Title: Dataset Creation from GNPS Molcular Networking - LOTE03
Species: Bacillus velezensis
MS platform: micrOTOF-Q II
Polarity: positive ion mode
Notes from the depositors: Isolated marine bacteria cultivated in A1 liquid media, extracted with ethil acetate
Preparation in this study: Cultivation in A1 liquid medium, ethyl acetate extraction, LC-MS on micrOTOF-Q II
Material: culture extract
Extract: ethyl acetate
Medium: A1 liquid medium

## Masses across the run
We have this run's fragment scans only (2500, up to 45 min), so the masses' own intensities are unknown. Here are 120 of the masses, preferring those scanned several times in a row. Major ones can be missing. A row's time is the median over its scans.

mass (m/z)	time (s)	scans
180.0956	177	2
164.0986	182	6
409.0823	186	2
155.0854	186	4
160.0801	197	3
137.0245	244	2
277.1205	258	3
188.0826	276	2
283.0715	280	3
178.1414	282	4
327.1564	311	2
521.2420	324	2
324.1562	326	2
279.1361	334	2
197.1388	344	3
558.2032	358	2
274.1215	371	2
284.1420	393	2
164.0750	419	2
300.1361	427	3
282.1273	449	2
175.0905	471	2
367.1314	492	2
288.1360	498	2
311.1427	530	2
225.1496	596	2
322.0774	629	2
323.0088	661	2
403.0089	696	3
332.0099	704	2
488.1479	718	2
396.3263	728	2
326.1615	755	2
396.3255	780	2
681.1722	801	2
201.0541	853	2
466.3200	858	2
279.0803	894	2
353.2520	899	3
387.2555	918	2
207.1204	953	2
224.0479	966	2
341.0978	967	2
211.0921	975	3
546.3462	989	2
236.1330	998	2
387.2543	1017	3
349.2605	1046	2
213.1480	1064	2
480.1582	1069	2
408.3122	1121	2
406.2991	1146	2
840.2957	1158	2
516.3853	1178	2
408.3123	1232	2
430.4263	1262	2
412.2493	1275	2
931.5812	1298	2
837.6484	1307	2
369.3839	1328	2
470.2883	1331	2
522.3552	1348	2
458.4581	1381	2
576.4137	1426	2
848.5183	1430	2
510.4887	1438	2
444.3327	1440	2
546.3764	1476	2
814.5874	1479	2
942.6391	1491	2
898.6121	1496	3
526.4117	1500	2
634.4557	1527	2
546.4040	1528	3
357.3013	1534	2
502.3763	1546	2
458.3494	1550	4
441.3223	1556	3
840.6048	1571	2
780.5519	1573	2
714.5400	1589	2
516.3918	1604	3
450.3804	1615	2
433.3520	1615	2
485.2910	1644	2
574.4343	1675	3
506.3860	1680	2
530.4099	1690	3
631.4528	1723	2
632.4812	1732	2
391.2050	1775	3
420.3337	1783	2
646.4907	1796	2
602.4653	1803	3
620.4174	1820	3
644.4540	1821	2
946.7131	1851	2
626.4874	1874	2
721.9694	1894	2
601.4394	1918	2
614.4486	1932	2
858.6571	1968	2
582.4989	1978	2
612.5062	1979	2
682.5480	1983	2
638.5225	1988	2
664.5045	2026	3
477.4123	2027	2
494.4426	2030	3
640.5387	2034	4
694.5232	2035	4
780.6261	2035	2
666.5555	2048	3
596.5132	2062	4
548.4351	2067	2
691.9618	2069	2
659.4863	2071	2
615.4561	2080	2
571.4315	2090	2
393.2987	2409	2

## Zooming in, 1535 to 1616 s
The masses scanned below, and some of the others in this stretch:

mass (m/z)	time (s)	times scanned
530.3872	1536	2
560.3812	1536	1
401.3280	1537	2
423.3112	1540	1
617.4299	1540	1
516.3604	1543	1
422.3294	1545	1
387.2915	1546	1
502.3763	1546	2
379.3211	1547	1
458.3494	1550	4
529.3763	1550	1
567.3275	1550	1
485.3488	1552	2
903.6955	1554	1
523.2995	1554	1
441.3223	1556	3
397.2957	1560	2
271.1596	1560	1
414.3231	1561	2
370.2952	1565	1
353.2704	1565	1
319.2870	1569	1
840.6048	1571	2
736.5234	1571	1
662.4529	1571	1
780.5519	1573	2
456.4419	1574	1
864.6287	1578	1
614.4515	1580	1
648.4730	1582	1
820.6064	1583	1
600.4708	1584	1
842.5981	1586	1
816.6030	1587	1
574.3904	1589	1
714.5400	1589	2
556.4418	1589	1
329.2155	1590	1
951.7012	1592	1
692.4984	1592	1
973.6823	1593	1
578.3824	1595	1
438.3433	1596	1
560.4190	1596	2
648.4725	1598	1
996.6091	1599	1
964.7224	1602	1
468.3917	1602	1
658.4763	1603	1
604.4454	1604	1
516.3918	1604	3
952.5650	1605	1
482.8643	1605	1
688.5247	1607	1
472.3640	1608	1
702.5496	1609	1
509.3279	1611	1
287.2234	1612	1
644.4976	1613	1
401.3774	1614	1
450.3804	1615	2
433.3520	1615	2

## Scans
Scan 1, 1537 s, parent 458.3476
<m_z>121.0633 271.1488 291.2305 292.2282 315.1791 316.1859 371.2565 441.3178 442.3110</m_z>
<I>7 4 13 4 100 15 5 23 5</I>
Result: Neutral losses: NH3 to 441.3178.

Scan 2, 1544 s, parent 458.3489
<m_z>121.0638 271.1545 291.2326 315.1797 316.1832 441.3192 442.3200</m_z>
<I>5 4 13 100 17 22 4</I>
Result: Likely formula C25H44O6 ([M+NH4]+, ion C25H48NO6+).
Fragment ions: m/z 441.3192 C25H45O6+ | m/z 315.1797 C16H27O6+ | m/z 271.1545 C14H23O5+ | m/z 121.0638 C8H9O+
Candidates for C25H44O6 [M+NH4]+, with the chance of each: CCCCCCC(C)(C)c1ccc(OCCOCCOCCOCCOCCO)cc1: 0.26 | CCCCCCCCCc1ccc(OCCOCCOCCOCCOCCO)cc1: 0.11 | CCCCCC(C)(CC)c1ccc(OCCOCCOCCOCCOCCO)cc1: 0.04 | other: 0.59

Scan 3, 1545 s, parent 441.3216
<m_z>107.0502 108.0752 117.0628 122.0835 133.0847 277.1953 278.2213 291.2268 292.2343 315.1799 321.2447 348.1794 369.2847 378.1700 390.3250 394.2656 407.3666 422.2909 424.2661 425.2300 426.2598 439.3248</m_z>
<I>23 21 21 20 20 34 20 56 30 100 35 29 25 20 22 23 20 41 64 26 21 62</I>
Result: By mass alone: 107.0502 C7H7O+.

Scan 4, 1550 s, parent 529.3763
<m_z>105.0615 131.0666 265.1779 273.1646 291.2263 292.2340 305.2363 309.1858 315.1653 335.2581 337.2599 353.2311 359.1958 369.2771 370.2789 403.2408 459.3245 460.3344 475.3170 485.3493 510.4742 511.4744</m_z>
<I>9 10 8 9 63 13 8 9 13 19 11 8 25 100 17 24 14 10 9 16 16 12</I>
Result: Tentative composition C29H53O8+. Another ion of the same compound would help confirm this. Much of the strong signal is not assigned to this ion.

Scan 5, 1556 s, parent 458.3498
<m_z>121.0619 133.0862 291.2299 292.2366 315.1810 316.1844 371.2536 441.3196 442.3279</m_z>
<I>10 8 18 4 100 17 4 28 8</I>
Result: Likely formula C25H44O6 ([M+NH4]+, ion C25H48NO6+).
Fragment ions: m/z 441.3196 C25H45O6+ | m/z 315.1810 C16H27O6+
Candidates for C25H44O6 [M+NH4]+, with the chance of each: CCCCCCC(C)(C)c1ccc(OCCOCCOCCOCCOCCO)cc1: 0.26 | CCCCCCCCCc1ccc(OCCOCCOCCOCCOCCO)cc1: 0.11 | CCCCCC(C)(CC)c1ccc(OCCOCCOCCOCCOCCO)cc1: 0.04 | other: 0.59

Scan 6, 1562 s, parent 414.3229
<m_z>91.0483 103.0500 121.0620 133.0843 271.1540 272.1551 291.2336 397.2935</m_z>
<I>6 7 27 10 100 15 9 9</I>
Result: Likely formula C23H40O5 ([M+NH4]+, ion C23H44NO5+). This scan alone may not settle the call.
Fragment ions: m/z 397.2935 C23H41O5+ | m/z 271.1540 C14H23O5+
Candidates for C23H40O5 [M+NH4]+, with the chance of each: CCCCCCC(C)(C)c1ccc(OCCOCCOCCOCCO)cc1: 0.39 | nonoxynol 4, CCCCCCCCCc1ccc(OCCOCCOCCOCCO)cc1: 0.09 | other: 0.52

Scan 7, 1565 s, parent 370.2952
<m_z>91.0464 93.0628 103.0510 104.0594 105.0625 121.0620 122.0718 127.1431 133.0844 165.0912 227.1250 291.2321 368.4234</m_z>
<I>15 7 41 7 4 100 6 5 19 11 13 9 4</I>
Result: Tentative composition C21H40NO4+. This scan alone may not settle the call. Much of the strong signal is not assigned to this ion.

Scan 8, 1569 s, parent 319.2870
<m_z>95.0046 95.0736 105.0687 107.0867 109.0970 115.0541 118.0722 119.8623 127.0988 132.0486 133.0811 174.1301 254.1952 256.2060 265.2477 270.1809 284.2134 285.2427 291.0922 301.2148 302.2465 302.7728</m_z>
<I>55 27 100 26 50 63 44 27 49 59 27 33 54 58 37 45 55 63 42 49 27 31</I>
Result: By mass alone: 115.0541 C9H7+, 107.0867 C8H11+.

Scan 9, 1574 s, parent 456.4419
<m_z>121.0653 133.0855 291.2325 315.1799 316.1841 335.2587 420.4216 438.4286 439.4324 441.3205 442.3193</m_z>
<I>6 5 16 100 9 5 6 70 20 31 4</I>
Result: Tentative composition C28H58NO3+. Much of the strong signal is not assigned to this ion.

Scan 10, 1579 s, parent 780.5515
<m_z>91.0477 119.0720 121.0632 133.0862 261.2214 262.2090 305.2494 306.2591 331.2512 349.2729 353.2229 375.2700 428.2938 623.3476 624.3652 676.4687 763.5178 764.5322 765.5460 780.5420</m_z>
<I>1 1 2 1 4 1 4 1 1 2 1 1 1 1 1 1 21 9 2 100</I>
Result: Likely formula C40H74O13 ([M+NH4]+, ion C40H78NO13+).
Fragment ions: m/z 780.5420 C40H78NO13+ precursor | m/z 763.5178 C40H75O13+ | m/z 676.4687 C35H66NO11+ | m/z 428.2938 C30H38NO+ | m/z 375.2700 C27H35O+ | m/z 349.2729 C22H37O3+ | m/z 305.2494 C20H33O2+ | m/z 261.2214 C18H29O+ | m/z 133.0862 C6H13O3+
Candidates for C40H74O13 [M+NH4]+, with the chance of each: CCCCCCCCCCc1ccc(OCCOCCOCCOCCOCCOCCOCCOCCOCCOCCOCCOCCO)cc1 (in silico): 0.14 | CCCCCCCCCc1cc(C)ccc1OCCOCCOCCOCCOCCOCCOCCOCCOCCOCCOCCOCCO: 0.04 | other: 0.82

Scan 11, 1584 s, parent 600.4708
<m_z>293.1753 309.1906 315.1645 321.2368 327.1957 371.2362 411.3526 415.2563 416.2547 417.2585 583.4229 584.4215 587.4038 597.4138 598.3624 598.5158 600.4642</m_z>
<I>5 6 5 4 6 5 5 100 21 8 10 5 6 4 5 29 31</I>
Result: Tentatively Polidocanol, CCCCCCCCCCCCOCCOCCOCCOCCOCCOCCOCCOCCOCCO or a related isomer (C30H62O10, [M+NH4]+). This scan alone may not settle the call.
Fragment ions: m/z 600.4642 C30H66NO10+ precursor | m/z 415.2563 C18H39O10+ | m/z 315.1645 C12H27O9+ | m/z 309.1906 C14H29O7+ | m/z 293.1753 C17H25O4+

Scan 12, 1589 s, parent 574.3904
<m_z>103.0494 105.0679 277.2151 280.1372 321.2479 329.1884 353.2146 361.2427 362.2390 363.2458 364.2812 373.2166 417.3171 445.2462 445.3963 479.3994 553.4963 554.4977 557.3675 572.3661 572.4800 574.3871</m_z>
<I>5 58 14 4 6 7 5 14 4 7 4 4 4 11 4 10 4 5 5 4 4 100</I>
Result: By mass alone: 103.0494 C3H7N2O2+.

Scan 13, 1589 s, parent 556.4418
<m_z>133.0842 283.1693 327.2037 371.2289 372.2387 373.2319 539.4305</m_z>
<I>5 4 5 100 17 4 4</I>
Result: Tentative composition C28H62NO9+.
Fragment ions: m/z 371.2289 C16H35O9+ | m/z 327.2037 C14H31O8+
Candidates for C28H58O9 [M+NH4]+, with the chance of each: Octaethylene glycol monododecyl ether, CCCCCCCCCCCCOCCOCCOCCOCCOCCOCCOCCOCCO: 0.47 | other: 0.53

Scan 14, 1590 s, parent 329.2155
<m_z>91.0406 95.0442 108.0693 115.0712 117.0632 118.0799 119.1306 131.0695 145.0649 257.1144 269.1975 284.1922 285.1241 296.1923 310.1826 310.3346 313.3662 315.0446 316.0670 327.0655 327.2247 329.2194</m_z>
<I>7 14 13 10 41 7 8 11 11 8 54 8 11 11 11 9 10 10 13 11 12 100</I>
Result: Neutral losses: CH3NO to 284.1922.

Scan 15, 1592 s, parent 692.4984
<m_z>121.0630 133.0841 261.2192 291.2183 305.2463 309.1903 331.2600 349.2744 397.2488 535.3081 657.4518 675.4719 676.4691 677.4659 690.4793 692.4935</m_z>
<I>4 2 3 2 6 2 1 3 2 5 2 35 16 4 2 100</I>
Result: Tentative composition C36H70NO11+.
Fragment ions: m/z 692.4935 C36H70NO11+ precursor | m/z 676.4691 C35H66NO11+ | m/z 675.4719 C36H67O11+ | m/z 535.3081 C26H47O11+ | m/z 349.2744 C22H37O3+ | m/z 309.1903 C14H29O7+ | m/z 305.2463 C20H33O2+ | m/z 291.2183 C15H31O5+

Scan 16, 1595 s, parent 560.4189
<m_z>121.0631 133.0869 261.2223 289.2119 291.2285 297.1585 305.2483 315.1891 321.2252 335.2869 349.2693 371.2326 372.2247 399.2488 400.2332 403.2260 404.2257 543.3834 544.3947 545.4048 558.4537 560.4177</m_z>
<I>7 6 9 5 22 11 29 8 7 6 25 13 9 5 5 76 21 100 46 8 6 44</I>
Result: Tentative composition C30H58NO8+. This scan alone may not settle the call. Much of the strong signal is not assigned to this ion.

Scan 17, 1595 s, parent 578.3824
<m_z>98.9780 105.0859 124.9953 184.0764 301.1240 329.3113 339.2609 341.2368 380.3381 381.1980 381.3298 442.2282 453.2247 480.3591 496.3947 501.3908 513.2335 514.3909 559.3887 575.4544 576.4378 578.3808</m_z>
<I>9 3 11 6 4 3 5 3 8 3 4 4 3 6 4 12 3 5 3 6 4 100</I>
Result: Tentative composition C29H57NO8P+.

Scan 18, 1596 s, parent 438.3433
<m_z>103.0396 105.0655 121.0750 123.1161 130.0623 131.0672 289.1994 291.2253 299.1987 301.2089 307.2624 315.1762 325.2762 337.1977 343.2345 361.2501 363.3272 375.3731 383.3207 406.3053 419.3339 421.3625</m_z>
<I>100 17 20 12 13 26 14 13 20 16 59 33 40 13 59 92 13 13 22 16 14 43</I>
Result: By mass alone: 105.0655 C3H9N2O2+, 103.0396 C4H7O3+.

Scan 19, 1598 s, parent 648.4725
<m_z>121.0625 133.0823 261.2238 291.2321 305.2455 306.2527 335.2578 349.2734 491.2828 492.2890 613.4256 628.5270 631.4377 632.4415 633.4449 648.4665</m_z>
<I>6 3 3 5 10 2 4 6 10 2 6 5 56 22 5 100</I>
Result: The ion is C34H66NO10+.
Fragment ions: m/z 648.4665 C34H66NO10+ precursor | m/z 631.4377 C34H63O10+ | m/z 491.2828 C24H43O10+ | m/z 349.2734 C22H37O3+ | m/z 335.2578 C21H35O3+ | m/z 291.2321 C19H31O2+

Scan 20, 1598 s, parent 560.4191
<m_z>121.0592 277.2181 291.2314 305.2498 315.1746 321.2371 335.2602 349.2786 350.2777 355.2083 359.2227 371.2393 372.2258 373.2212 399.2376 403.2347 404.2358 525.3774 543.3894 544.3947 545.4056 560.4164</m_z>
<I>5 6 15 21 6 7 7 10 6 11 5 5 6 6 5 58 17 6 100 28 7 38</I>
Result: Likely formula C30H54O8 ([M+NH4]+, ion C30H58NO8+).
Fragment ions: m/z 560.4164 C30H58NO8+ precursor | m/z 543.3894 C30H55O8+ | m/z 525.3774 C30H53O7+ | m/z 403.2347 C20H35O8+ | m/z 373.2212 C19H33O7+ | m/z 305.2498 C20H33O2+ | m/z 291.2314 C19H31O2+ | m/z 277.2181 C18H29O2+

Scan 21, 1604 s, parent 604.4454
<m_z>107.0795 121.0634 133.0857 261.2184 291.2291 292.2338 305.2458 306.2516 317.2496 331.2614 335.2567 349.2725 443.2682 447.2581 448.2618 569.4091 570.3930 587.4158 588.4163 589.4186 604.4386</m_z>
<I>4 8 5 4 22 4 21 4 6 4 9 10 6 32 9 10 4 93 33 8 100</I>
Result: Neutral losses: NH3 to 587.4158, H2O + NH3 to 569.4091.

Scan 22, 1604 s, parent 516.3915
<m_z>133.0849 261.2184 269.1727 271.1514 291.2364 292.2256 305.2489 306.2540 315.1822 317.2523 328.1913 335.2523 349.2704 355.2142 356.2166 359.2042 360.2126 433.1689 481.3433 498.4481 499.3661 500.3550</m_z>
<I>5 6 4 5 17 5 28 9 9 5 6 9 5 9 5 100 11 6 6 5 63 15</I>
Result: Likely formula C28H50O7 ([M+NH4]+, ion C28H54NO7+).
Fragment ions: m/z 500.3550 C27H50NO7+ | m/z 499.3661 C28H51O7+ | m/z 359.2042 C18H31O7+ | m/z 315.1822 C16H27O6+
Candidates for C28H50O7 [M+NH4]+, with the chance of each: CCCCCCCCCCc1ccc(OCCOCCOCCOCCOCCOCCO)cc1: 0.19 | other: 0.81

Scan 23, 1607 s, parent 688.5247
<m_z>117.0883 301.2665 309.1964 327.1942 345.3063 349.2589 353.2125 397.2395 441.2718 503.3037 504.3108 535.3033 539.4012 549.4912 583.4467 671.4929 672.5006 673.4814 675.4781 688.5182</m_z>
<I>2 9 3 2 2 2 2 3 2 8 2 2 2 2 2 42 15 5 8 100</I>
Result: Likely formula C34H70O12 ([M+NH4]+, ion C34H74NO12+). This scan alone may not settle the call.
Fragment ions: m/z 688.5182 C34H74NO12+ precursor | m/z 671.4929 C34H71O12+ | m/z 503.3037 C22H47O12+ | m/z 353.2125 C23H29O3+ | m/z 349.2589 C18H37O6+ | m/z 327.1942 C21H27O3+
Candidates for C34H70O12 [M+NH4]+, with the chance of each: CCCCCCCCCCCCOCCOCCOCCOCCOCCOCCOCCOCCOCCOCCOCCO: 0.35 | other: 0.65

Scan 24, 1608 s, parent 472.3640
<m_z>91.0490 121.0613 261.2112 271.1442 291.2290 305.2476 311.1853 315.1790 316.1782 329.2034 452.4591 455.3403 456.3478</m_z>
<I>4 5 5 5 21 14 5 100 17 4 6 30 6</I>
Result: Likely formula C26H46O6 ([M+NH4]+, ion C26H50NO6+).
Fragment ions: m/z 455.3403 C26H47O6+ | m/z 316.1782 C15H26NO6+ | m/z 315.1790 C16H27O6+

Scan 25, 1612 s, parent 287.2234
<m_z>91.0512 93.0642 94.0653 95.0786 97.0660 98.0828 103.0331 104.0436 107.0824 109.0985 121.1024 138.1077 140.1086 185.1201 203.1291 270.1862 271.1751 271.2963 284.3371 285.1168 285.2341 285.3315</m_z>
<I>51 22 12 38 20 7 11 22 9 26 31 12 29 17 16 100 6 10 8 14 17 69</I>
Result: By mass alone: 97.0660 C6H9O+, 94.0653 C6H8N+.

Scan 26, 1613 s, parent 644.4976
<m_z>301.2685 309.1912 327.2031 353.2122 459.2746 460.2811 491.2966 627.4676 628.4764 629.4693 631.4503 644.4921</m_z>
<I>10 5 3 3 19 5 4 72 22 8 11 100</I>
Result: Likely formula C32H66O11 ([M+NH4]+, ion C32H70NO11+).
Fragment ions: m/z 644.4921 C32H70NO11+ precursor | m/z 627.4676 C32H67O11+ | m/z 327.2031 C14H31O8+ | m/z 309.1912 C14H29O7+
Candidates for C32H66O11 [M+NH4]+, with the chance of each: CCCCCCCCCCCCOCCOCCOCCOCCOCCOCCOCCOCCOCCOCCO: 0.49 | other: 0.51

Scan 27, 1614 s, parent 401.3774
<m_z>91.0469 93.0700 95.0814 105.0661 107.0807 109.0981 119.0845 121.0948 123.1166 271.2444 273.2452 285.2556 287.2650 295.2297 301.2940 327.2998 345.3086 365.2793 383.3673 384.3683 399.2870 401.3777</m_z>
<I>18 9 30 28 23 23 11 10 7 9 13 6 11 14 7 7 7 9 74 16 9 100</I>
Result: Neutral losses: H2O to 383.3673. By mass alone: 123.1166 C9H15+, 107.0807 C3H11N2O2+, 93.0700 C7H9+.

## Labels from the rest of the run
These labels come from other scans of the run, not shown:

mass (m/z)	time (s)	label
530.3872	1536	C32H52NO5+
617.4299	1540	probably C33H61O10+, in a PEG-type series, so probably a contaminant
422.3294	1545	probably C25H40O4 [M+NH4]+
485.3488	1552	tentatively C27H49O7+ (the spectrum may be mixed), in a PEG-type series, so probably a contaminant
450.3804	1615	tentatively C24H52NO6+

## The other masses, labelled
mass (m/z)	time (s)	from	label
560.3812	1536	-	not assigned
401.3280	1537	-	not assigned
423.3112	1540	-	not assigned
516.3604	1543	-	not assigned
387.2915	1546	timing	probably [M+H-H2O]+ of the molecule that gives 422.3294 (C25H40O4)
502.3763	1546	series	likely an ethoxylated polymer, one of a series 44.026 Da apart in neutral mass
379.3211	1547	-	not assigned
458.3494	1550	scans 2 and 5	probably C25H44O6 [M+NH4]+, in a PEG-type series, so probably a contaminant
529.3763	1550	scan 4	tentatively C29H53O8+ (the spectrum may be mixed), in a PEG-type series, so probably a contaminant
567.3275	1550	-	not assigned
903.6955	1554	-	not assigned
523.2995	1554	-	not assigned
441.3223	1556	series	likely an ethoxylated polymer, one of a series 44.026 Da apart in neutral mass
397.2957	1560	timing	probably [M+H]+ of the molecule that gives 414.3231 (C23H40O5), in a PEG-type series, so probably a contaminant
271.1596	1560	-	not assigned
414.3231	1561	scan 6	probably C23H40O5 [M+NH4]+, in a PEG-type series, so probably a contaminant
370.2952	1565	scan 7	tentatively C21H40NO4+ (the spectrum may be mixed)
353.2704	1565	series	likely an ethoxylated polymer, one of a series 44.026 Da apart in neutral mass
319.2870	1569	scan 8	not assigned
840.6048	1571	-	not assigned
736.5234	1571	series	likely an ethoxylated polymer, one of a series 44.026 Da apart in neutral mass
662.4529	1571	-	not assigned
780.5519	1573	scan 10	probably C40H74O13 [M+NH4]+, in a PEG-type series, so probably a contaminant
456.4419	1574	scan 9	tentatively C28H58NO3+ (the spectrum may be mixed)
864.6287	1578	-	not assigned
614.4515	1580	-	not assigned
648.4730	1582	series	likely an ethoxylated polymer, one of a series 44.026 Da apart in neutral mass
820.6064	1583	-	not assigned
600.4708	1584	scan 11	tentatively Polidocanol or an isomer, C30H62O10 [M+NH4]+, usually a lab contaminant
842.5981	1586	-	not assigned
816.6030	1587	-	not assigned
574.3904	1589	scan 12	not assigned
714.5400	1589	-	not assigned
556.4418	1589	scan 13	tentatively C28H62NO9+
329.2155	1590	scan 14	not assigned
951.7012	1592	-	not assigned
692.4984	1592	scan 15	tentatively C36H70NO11+, in a PEG-type series, so probably a contaminant
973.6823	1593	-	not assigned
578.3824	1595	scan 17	tentatively C29H57NO8P+
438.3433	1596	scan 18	not assigned
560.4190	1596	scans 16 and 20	probably C30H54O8 [M+NH4]+, in a PEG-type series, so probably a contaminant
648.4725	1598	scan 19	C34H66NO10+, in a PEG-type series, so probably a contaminant
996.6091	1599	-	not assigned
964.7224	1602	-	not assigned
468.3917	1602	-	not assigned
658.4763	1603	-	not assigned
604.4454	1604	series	likely an ethoxylated polymer, one of a series 44.026 Da apart in neutral mass
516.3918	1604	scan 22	probably C28H50O7 [M+NH4]+, in a PEG-type series, so probably a contaminant
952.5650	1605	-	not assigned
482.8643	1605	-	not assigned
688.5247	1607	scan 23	probably C34H70O12 [M+NH4]+
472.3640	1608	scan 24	probably C26H46O6 [M+NH4]+, in a PEG-type series, so probably a contaminant
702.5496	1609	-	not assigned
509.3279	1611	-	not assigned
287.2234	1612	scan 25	not assigned
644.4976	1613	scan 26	probably C32H66O11 [M+NH4]+
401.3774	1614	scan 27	not assigned
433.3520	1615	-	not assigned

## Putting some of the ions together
- At 1545 s, 2 masses probably come from one molecule, C25H40O4: 422.3294 [M+NH4]+ and 387.2915 [M+H-H2O]+.
- At 1561 s, 2 masses probably come from one molecule, C23H40O5, in a PEG-type series, so probably a contaminant: 414.3231 [M+NH4]+ and 397.2957 [M+H]+.